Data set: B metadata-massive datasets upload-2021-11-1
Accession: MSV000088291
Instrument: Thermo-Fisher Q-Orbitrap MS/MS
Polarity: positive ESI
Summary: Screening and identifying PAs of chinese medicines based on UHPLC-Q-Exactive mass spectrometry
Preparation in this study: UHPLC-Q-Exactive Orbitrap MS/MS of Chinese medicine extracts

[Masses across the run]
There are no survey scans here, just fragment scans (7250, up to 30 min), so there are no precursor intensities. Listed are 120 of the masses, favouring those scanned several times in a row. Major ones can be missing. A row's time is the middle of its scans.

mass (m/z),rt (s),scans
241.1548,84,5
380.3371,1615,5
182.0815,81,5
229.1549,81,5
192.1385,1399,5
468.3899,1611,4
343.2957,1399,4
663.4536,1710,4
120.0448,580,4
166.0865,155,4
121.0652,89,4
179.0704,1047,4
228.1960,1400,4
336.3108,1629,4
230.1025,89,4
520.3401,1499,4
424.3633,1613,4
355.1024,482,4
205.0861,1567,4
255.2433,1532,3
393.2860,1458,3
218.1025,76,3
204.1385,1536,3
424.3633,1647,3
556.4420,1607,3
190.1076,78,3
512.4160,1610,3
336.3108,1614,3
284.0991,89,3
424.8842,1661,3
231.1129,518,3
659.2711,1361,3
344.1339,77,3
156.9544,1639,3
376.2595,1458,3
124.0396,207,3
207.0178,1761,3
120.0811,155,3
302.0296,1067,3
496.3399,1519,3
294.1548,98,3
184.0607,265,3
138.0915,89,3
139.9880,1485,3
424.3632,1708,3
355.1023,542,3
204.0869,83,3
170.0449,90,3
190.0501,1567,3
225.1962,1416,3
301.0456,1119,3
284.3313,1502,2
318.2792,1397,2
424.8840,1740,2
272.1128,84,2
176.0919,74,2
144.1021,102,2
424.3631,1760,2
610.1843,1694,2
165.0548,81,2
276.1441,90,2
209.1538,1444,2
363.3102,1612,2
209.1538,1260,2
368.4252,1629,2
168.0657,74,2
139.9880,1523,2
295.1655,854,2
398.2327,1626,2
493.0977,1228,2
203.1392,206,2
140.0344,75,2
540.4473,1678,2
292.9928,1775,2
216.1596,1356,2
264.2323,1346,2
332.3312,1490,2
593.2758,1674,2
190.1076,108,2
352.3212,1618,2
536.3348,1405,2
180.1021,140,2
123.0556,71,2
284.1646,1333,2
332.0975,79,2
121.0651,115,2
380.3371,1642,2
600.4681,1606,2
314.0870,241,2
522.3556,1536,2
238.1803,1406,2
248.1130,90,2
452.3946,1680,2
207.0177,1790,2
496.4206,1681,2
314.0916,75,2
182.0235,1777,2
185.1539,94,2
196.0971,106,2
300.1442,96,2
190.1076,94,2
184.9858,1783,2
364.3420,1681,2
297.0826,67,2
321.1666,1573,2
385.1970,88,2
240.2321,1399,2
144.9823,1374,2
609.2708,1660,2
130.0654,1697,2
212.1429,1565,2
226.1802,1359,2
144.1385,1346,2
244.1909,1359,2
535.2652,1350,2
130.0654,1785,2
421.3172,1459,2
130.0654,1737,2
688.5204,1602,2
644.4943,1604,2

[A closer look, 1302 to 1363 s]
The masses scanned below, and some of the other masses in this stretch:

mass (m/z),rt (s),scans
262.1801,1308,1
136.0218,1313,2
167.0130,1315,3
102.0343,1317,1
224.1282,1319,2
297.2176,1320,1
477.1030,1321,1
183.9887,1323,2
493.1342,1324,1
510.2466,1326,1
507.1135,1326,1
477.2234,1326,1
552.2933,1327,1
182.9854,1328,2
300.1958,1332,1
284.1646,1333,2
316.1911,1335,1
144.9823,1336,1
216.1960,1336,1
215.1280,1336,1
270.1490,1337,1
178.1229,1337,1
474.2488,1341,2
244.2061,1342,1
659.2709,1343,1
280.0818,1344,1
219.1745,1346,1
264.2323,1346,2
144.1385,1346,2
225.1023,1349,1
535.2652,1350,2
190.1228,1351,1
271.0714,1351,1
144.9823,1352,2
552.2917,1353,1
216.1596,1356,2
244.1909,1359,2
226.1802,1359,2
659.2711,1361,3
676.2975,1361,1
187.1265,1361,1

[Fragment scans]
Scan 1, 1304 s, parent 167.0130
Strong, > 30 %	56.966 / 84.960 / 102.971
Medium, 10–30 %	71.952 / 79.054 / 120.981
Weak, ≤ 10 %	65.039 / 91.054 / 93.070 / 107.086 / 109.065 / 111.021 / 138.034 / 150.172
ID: Likely calcium adduct ion: CaC5H7N2O2+. Confidence 0.75.

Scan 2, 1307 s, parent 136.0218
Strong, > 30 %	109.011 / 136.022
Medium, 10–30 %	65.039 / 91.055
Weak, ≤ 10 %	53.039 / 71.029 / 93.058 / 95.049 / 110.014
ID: Composition C7H6NS+; not identified further. Confidence 1.00. Likely class: Benzothiazoles.
Peak formulas, by exact mass:
136.022 precursor
109.011 C6H5S+ loss of HCN
65.039 C5H5+ loss of C2HNS

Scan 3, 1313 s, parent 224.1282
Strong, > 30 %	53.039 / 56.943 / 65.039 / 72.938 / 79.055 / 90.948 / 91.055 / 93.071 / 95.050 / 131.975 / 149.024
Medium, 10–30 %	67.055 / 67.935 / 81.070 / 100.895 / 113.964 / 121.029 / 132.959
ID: Composition C12H18NO3+; not identified further. Confidence 0.97.
Peak formulas, by exact mass:
121.029 C7H5O2+
95.050 C6H7O+
93.071 C7H9+
91.055 C7H7+
81.070 C6H9+
79.055 C6H7+
67.055 C5H7+
65.039 C5H5+
53.039 C4H5+

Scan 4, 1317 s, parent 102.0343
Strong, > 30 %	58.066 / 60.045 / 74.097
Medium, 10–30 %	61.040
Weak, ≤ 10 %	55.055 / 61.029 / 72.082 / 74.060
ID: Formula: undetermined. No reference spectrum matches.

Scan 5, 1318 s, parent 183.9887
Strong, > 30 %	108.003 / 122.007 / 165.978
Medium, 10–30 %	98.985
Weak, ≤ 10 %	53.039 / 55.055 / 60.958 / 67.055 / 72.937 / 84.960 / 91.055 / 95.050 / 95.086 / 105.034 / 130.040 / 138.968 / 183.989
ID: Likely formula C7H5NOS2 ([M+H]+, ion C7H6NOS2+). Confidence 0.97.
Peak formulas, by exact mass:
183.989 precursor
165.978 C7H4NS2+ loss of H2O
122.007 C6H4NS+ loss of CH2OS
108.003 C6H4S+•
105.034 C7H5O+ loss of HNS2
53.039 C4H5+
Candidates for C7H5NOS2 [M+H]+, with the chance of each:
2-hydroxysulfanyl-1,3-benzothiazole, OSc1nc2ccccc2s1 0.35
N-(1,2-benzodithiol-3-ylidene)hydroxylamine, ON=c1ssc2ccccc12 0.08
other 0.57

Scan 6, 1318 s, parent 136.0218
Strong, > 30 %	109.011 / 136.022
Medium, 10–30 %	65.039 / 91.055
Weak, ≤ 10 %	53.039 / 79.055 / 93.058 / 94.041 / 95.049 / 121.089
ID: Composition C7H6NS+; not identified further. Confidence 1.00.
Peak formulas, by exact mass:
136.022 precursor
109.011 C6H5S+ loss of HCN
65.039 C5H5+ loss of C2HNS

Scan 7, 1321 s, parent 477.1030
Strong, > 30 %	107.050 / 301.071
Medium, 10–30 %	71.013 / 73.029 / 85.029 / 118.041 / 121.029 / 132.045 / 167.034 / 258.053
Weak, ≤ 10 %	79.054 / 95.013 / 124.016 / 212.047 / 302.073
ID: Likely formula C22H20O12 ([M+H]+, ion C22H21O12+). Confidence 0.99.
Peak formulas, by exact mass:
301.071 C16H13O6+
258.053 C14H10O5+•
167.034 C8H7O4+
121.029 C7H5O2+
118.041 C8H6O+•
107.050 C7H7O+
95.013 C5H3O2+
85.029 C4H5O2+
79.054 C6H7+
73.029 C3H5O2+
71.013 C3H3O2+
Candidates for C22H20O12 [M+H]+, with the chance of each:
Rhamnocitrin 3-glucuronide, COc1cc(O)c2c(=O)c(OC3OC(C(=O)O)C(O)C(O)C3O)c(-c3ccc(O)cc3)oc2c1 0.44
other 0.56

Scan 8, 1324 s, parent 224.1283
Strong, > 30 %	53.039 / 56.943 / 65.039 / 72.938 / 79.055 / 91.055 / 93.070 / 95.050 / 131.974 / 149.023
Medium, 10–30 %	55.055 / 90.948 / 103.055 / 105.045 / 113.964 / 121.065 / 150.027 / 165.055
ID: Composition C12H18NO3+; not identified further. Confidence 0.97.
Peak formulas, by exact mass:
165.055 C9H9O3+ loss of C3H9N
121.065 C8H9O+
103.055 C8H7+
95.050 C6H7O+
93.070 C7H9+
91.055 C7H7+
79.055 C6H7+
65.039 C5H5+
55.055 C4H7+
53.039 C4H5+

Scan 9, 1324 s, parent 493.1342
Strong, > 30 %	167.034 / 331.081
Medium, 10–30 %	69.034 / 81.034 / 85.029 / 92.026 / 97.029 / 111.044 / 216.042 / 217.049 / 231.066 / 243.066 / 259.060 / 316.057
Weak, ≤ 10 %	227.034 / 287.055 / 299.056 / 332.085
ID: Composition C23H25O12+; not identified further. Confidence 1.00. Likely class: Flavonoids.
Peak formulas, by exact mass:
331.081 C17H15O7+
299.056 C16H11O6+
287.055 C15H11O6+
259.060 C14H11O5+
243.066 C14H11O4+
231.066 C13H11O4+
227.034 C13H7O4+
217.049 C12H9O4+
216.042 C12H8O4+•
167.034 C8H7O4+
111.044 C6H7O2+
97.029 C5H5O2+
92.026 C6H4O+•
85.029 C4H5O2+
81.034 C5H5O+
69.034 C4H5O+

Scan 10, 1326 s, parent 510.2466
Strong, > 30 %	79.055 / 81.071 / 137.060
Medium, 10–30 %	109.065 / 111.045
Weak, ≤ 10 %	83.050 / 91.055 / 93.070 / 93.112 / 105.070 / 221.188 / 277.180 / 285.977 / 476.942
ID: By mass alone: 111.045 C6H7O2+, 109.065 C7H9O+, 105.070 C8H9+, 93.070 C7H9+, 91.055 C7H7+, 79.055 C6H7+. Formula: undetermined. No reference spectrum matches.

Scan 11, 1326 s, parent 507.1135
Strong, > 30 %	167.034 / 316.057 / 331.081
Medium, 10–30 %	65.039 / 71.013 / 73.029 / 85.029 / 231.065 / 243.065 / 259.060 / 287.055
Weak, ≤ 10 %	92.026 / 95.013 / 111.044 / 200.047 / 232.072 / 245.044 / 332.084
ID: Likely formula C23H22O13 ([M+H]+, ion C23H23O13+). Confidence 1.00.
Peak formulas, by exact mass:
331.081 C17H15O7+
259.060 C14H11O5+
245.044 C13H9O5+
243.065 C14H11O4+
231.065 C13H11O4+
167.034 C8H7O4+
111.044 C6H7O2+
95.013 C5H3O2+
85.029 C4H5O2+
73.029 C3H5O2+
71.013 C3H3O2+
65.039 C5H5+
Candidates for C23H22O13 [M+H]+, with the chance of each:
COc1cc(O)c2c(=O)c(OC3OC(C(=O)O)C(O)C(O)C3O)c(-c3ccc(O)c(OC)c3)oc2c1 (in silico) 0.14
COc1cc(O)c2c(=O)c(OC3OC(C(=O)O)C(O)C(O)C3O)c(-c3ccc(OC)c(O)c3)oc2c1 (in silico) 0.04
other 0.82

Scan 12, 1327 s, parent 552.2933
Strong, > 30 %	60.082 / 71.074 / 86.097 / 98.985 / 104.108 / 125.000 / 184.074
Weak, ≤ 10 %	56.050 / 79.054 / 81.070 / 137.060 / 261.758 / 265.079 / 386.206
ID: By mass alone: 104.108 C5H14NO+, 86.097 C5H12N+, 81.070 C6H9+, 56.050 C3H6N+. Commonly read as 104.108 (choline), though other structures fit. Candidate ion formulas, none certain: C25H47NO10P+ 0.48; C30H43NNaO7+ 0.47. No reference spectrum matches.

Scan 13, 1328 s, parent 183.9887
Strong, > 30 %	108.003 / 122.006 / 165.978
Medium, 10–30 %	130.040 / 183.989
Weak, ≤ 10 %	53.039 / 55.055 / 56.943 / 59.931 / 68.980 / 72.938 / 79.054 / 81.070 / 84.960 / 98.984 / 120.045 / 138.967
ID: Likely formula C7H5NOS2 ([M+H]+, ion C7H6NOS2+). Confidence 0.97.
Peak formulas, by exact mass:
183.989 precursor
165.978 C7H4NS2+ loss of H2O
122.006 C6H4NS+ loss of CH2OS
120.045 C7H6NO+ loss of S2
108.003 C6H4S+•
68.980 C3HS+
53.039 C4H5+
Candidates for C7H5NOS2 [M+H]+, with the chance of each:
2-hydroxysulfanyl-1,3-benzothiazole, OSc1nc2ccccc2s1 0.35
N-(1,2-benzodithiol-3-ylidene)hydroxylamine, ON=c1ssc2ccccc12 0.08
other 0.57

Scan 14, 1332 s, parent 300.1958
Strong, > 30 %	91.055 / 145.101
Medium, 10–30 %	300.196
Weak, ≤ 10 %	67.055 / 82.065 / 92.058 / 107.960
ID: Composition C19H26NO2+; not identified further. Confidence 1.00.
Peak formulas, by exact mass:
300.196 precursor
145.101 C11H13+
91.055 C7H7+
82.065 C5H8N+
67.055 C5H7+

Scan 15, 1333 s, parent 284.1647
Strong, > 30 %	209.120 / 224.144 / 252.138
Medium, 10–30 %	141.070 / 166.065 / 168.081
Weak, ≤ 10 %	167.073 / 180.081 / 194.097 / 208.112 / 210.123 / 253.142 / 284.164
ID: Likely formula C18H21NO2 ([M+H]+, ion C18H22NO2+). Confidence 0.71.
Peak formulas, by exact mass:
284.164 precursor
252.138 C17H18NO+ loss of CH4O
224.144 C16H18N+ loss of C2H4O2
209.120 C15H15N+•
208.112 C15H14N+ loss of C3H8O2
194.097 C14H12N+ loss of C4H10O2
180.081 C13H10N+
168.081 C12H10N+
166.065 C12H8N+
141.070 C11H9+

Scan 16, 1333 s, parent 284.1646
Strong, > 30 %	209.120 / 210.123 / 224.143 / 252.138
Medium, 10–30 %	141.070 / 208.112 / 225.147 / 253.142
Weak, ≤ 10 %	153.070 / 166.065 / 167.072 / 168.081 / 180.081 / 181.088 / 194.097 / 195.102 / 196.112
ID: Likely formula C18H21NO2 ([M+H]+, ion C18H22NO2+). Confidence 0.71.
Peak formulas, by exact mass:
252.138 C17H18NO+ loss of CH4O
224.143 C16H18N+ loss of C2H4O2
209.120 C15H15N+•
208.112 C15H14N+ loss of C3H8O2
196.112 C14H14N+ loss of C4H8O2
194.097 C14H12N+ loss of C4H10O2
180.081 C13H10N+
168.081 C12H10N+
166.065 C12H8N+
153.070 C12H9+
141.070 C11H9+

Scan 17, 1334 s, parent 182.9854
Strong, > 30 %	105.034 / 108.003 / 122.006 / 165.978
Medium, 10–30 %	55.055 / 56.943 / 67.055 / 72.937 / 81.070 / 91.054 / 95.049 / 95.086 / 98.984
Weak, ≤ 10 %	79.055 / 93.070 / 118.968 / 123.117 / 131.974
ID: Formula: undetermined. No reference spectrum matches.

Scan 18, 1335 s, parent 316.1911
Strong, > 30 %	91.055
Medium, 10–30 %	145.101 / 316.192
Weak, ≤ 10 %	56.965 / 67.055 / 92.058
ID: Composition C19H26NO3+; not identified further. Confidence 0.99.
Peak formulas, by exact mass:
316.192 precursor
145.101 C11H13+
91.055 C7H7+
67.055 C5H7+

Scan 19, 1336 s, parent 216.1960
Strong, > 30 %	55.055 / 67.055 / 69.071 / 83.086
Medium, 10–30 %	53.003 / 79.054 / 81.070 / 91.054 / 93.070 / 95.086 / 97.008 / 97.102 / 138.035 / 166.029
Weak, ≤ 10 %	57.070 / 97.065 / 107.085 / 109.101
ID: Composition C12H26NO2+; not identified further. Confidence 1.00.
Peak formulas, by exact mass:
109.101 C8H13+
107.085 C8H11+
97.102 C7H13+
97.065 C6H9O+
95.086 C7H11+
93.070 C7H9+
91.054 C7H7+
83.086 C6H11+
81.070 C6H9+
79.054 C6H7+
69.071 C5H9+
67.055 C5H7+
57.070 C4H9+
55.055 C4H7+
53.003 C3HO+

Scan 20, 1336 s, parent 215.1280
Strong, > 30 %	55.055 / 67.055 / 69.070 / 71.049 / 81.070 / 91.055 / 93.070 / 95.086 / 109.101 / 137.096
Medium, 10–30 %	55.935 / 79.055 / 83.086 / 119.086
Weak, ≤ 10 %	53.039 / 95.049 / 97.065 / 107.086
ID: Likely formula C11H18O4 ([M+H]+, ion C11H19O4+). Confidence 0.90.
Peak formulas, by exact mass:
137.096 C9H13O+ loss of C2H6O3
119.086 C9H11+
109.101 C8H13+
107.086 C8H11+
97.065 C6H9O+
95.086 C7H11+
95.049 C6H7O+
93.070 C7H9+
91.055 C7H7+
83.086 C6H11+
81.070 C6H9+
79.055 C6H7+
71.049 C4H7O+
69.070 C5H9+
67.055 C5H7+
55.055 C4H7+
53.039 C4H5+

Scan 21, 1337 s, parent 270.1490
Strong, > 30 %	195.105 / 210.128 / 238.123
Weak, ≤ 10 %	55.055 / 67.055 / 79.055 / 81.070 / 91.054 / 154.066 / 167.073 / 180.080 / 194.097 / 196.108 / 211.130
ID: Likely formula C17H19NO2 ([M+H]+, ion C17H20NO2+). Confidence 0.71.
Peak formulas, by exact mass:
238.123 C16H16NO+ loss of CH4O
210.128 C15H16N+ loss of C2H4O2
195.105 C14H13N+•
194.097 C14H12N+ loss of C3H8O2
154.066 C11H8N+
91.054 C7H7+
81.070 C6H9+
79.055 C6H7+
67.055 C5H7+
55.055 C4H7+
Candidates for C17H19NO2 [M+H]+, with the chance of each:
COC(=O)C1=C(C)c2[nH]c3ccccc3c2C1C(C)C 0.08
COC(=O)C(C#N)=Cc1cccc(C=CC(C)C)c1C 0.04
C=CC(C)(C)c1c[nH]c2cc(C=CC(=O)OC)ccc12 (in silico) 0.03
other 0.85

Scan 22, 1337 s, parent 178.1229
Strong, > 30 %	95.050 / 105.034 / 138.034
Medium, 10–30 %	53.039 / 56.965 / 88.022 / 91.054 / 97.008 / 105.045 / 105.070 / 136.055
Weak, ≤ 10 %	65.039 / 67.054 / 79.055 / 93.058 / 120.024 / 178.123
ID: Composition C11H16NO+; not identified further. Confidence 0.96.
Peak formulas, by exact mass:
178.123 precursor
105.070 C8H9+ loss of C3H7NO
105.034 C7H5O+ loss of C4H11N
95.050 C6H7O+ loss of C5H9N
91.054 C7H7+ loss of C4H9NO
79.055 C6H7+ loss of C5H9NO
67.054 C5H7+
65.039 C5H5+
53.039 C4H5+

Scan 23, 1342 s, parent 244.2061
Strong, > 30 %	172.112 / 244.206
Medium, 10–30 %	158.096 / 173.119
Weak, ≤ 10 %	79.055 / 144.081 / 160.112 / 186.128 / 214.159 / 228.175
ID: Composition C17H26N+; not identified further. Confidence 0.99.
Peak formulas, by exact mass:
244.206 precursor
228.175 C16H22N+ loss of CH4
214.159 C15H20N+ loss of C2H6
186.128 C13H16N+ loss of C4H10
172.112 C12H14N+ loss of C5H12
160.112 C11H14N+ loss of C6H12
158.096 C11H12N+ loss of C6H14
144.081 C10H10N+
79.055 C6H7+

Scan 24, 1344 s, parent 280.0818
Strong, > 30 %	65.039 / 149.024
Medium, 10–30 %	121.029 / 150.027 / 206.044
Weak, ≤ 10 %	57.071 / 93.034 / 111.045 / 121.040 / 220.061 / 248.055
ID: Ion formula probably C13H14NO6+. Confidence 0.80.
Peak formulas, by exact mass:
248.055 C12H10NO5+ loss of CH4O
220.061 C11H10NO4+ loss of C2H4O2
149.024 C8H5O3+
121.029 C7H5O2+
111.045 C6H7O2+
93.034 C6H5O+
65.039 C5H5+
57.071 C4H9+

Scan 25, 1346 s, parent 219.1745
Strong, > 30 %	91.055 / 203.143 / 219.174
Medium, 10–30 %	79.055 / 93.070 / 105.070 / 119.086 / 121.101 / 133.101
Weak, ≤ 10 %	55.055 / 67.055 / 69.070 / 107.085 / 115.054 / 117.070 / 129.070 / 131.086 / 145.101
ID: Composition C15H23O+; not identified further. Confidence 1.00.
Peak formulas, by exact mass:
219.174 precursor
203.143 C14H19O+ loss of CH4
145.101 C11H13+ loss of C4H10O
133.101 C10H13+ loss of C5H10O
131.086 C10H11+ loss of C5H12O
121.101 C9H13+ loss of C6H10O
119.086 C9H11+
117.070 C9H9+
115.054 C9H7+
107.085 C8H11+
105.070 C8H9+
93.070 C7H9+
91.055 C7H7+
79.055 C6H7+
69.070 C5H9+
67.055 C5H7+
55.055 C4H7+

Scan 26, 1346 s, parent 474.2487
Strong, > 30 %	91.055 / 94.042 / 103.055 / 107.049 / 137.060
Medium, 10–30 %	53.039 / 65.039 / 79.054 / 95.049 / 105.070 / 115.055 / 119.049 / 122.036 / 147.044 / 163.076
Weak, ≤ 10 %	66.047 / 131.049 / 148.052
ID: Composition C26H36NO7+; not identified further. Confidence 0.91.
Peak formulas, by exact mass:
163.076 C10H11O2+
147.044 C9H7O2+
137.060 C8H9O2+
131.049 C9H7O+
122.036 C7H6O2+•
119.049 C8H7O+
115.055 C9H7+
107.049 C7H7O+
105.070 C8H9+
103.055 C8H7+
95.049 C6H7O+
94.042 C6H6O+•
91.055 C7H7+
79.054 C6H7+
65.039 C5H5+
53.039 C4H5+

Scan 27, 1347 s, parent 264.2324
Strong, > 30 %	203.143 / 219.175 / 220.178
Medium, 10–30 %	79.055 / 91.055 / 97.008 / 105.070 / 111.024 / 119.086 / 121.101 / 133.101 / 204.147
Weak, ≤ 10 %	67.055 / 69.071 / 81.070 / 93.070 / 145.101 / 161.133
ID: Composition C17H30NO+; not identified further. Confidence 1.00. Likely class: Benzene and substituted derivatives.
Peak formulas, by exact mass:
219.175 C15H23O+ loss of C2H7N
161.133 C12H17+
145.101 C11H13+
133.101 C10H13+
121.101 C9H13+
119.086 C9H11+
105.070 C8H9+
93.070 C7H9+
91.055 C7H7+
81.070 C6H9+
79.055 C6H7+
69.071 C5H9+
67.055 C5H7+

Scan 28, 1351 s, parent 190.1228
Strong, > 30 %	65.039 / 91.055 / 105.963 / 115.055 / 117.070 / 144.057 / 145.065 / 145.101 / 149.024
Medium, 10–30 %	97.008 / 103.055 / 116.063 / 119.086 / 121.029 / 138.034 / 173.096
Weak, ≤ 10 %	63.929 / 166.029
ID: Composition C12H16NO+; not identified further. Confidence 0.99.
Peak formulas, by exact mass:
173.096 C12H13O+ loss of NH3
145.101 C11H13+ loss of CH3NO
145.065 C10H9O+ loss of C2H7N
144.057 C10H8O+•
119.086 C9H11+ loss of C3H5NO
117.070 C9H9+ loss of C3H7NO
116.063 C9H8+•
115.055 C9H7+ loss of C3H9NO
103.055 C8H7+ loss of C4H9NO
91.055 C7H7+ loss of C5H9NO
65.039 C5H5+

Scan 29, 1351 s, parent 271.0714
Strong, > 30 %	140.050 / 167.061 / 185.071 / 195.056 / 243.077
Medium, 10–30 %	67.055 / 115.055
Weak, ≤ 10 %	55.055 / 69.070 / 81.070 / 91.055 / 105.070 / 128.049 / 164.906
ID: Likely formula C14H10N2O4 ([M+H]+, ion C14H11N2O4+). Confidence 0.96. Likely class: Harmala alkaloids.
Peak formulas, by exact mass:
243.077 C13H11N2O3+ loss of CO
195.056 C12H7N2O+ loss of C2H4O3
185.071 C11H9N2O+ loss of C3H2O3
167.061 C11H7N2+
140.050 C10H6N+
128.049 C9H6N+
115.055 C9H7+
91.055 C7H7+

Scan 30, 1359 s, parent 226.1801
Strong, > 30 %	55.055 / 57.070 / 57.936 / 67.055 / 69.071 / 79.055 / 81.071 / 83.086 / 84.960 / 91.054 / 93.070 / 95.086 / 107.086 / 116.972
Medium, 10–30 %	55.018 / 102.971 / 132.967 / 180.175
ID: Ion formula probably C13H24NO2+. Confidence 0.88.
Peak formulas, by exact mass:
180.175 C12H22N+ loss of CH2O2
107.086 C8H11+
95.086 C7H11+
93.070 C7H9+
91.054 C7H7+
83.086 C6H11+
81.071 C6H9+
79.055 C6H7+
69.071 C5H9+
67.055 C5H7+
57.070 C4H9+
55.055 C4H7+
55.018 C3H3O+

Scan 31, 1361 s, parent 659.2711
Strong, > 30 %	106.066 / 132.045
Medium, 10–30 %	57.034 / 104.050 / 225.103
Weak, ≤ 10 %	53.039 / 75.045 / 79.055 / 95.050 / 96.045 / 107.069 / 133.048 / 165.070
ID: Composition C35H39N4O9+; not identified further. Another ion of the same compound would help confirm this. Confidence 0.95.
Peak formulas, by exact mass:
225.103 C14H13N2O+
165.070 C13H9+
132.045 C8H6NO+
106.066 C7H8N+
104.050 C7H6N+
96.045 C5H6NO+
95.050 C6H7O+
79.055 C6H7+
75.045 C3H7O2+
57.034 C3H5O+
53.039 C4H5+

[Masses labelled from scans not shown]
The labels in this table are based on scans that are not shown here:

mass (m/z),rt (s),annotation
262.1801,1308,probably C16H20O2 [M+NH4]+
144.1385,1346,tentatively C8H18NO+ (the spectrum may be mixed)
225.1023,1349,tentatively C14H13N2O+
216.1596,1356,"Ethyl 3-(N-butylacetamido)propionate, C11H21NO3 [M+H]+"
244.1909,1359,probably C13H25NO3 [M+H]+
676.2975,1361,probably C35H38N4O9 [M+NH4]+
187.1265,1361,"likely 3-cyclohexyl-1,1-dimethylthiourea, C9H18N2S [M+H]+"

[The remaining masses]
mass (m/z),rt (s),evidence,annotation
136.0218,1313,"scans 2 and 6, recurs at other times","C7H6NS+ (perhaps background, or a peak's tail)"
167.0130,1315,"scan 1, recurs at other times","probably a calcium adduct ion (perhaps background, or a peak's tail)"
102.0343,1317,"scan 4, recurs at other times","unknown (perhaps background, or a peak's tail)"
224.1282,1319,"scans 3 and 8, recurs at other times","C12H18NO3+ (perhaps background, or a peak's tail)"
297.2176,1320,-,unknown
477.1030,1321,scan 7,probably C22H20O12 [M+H]+
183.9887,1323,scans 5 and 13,probably C7H5NOS2 [M+H]+
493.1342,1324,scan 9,C23H25O12+
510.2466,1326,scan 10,unknown
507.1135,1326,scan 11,probably C23H22O13 [M+H]+
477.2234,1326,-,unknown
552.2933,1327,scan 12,unknown
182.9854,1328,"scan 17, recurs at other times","unknown (perhaps background, or a peak's tail)"
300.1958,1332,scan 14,C19H26NO2+
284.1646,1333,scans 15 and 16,probably C18H21NO2 [M+H]+
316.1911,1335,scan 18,C19H26NO3+
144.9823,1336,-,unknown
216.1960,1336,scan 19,C12H26NO2+
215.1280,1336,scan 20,probably C11H18O4 [M+H]+
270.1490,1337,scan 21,probably C17H19NO2 [M+H]+
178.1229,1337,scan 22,C11H16NO+
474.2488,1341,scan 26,C26H36NO7+
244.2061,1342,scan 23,C17H26N+
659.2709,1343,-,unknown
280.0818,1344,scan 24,tentatively C13H14NO6+
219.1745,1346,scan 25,C15H23O+
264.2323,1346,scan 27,C17H30NO+
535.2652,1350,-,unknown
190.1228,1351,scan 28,C12H16NO+
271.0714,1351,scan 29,probably C14H10N2O4 [M+H]+
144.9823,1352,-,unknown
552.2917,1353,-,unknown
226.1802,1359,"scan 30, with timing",probably [M+H-H2O]+ of the molecule that gives 244.1909 (C13H25NO3)
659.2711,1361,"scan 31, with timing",probably [M+H]+ of the molecule that gives 676.2975 (C35H38N4O9)

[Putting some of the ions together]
- At 1359 s, 2 masses probably come from one molecule, C13H25NO3: 244.1909 [M+H]+ and 226.1802 [M+H-H2O]+.
- At 1361 s, 2 masses probably come from one molecule, C35H38N4O9: 676.2975 [M+NH4]+ and 659.2711 [M+H]+.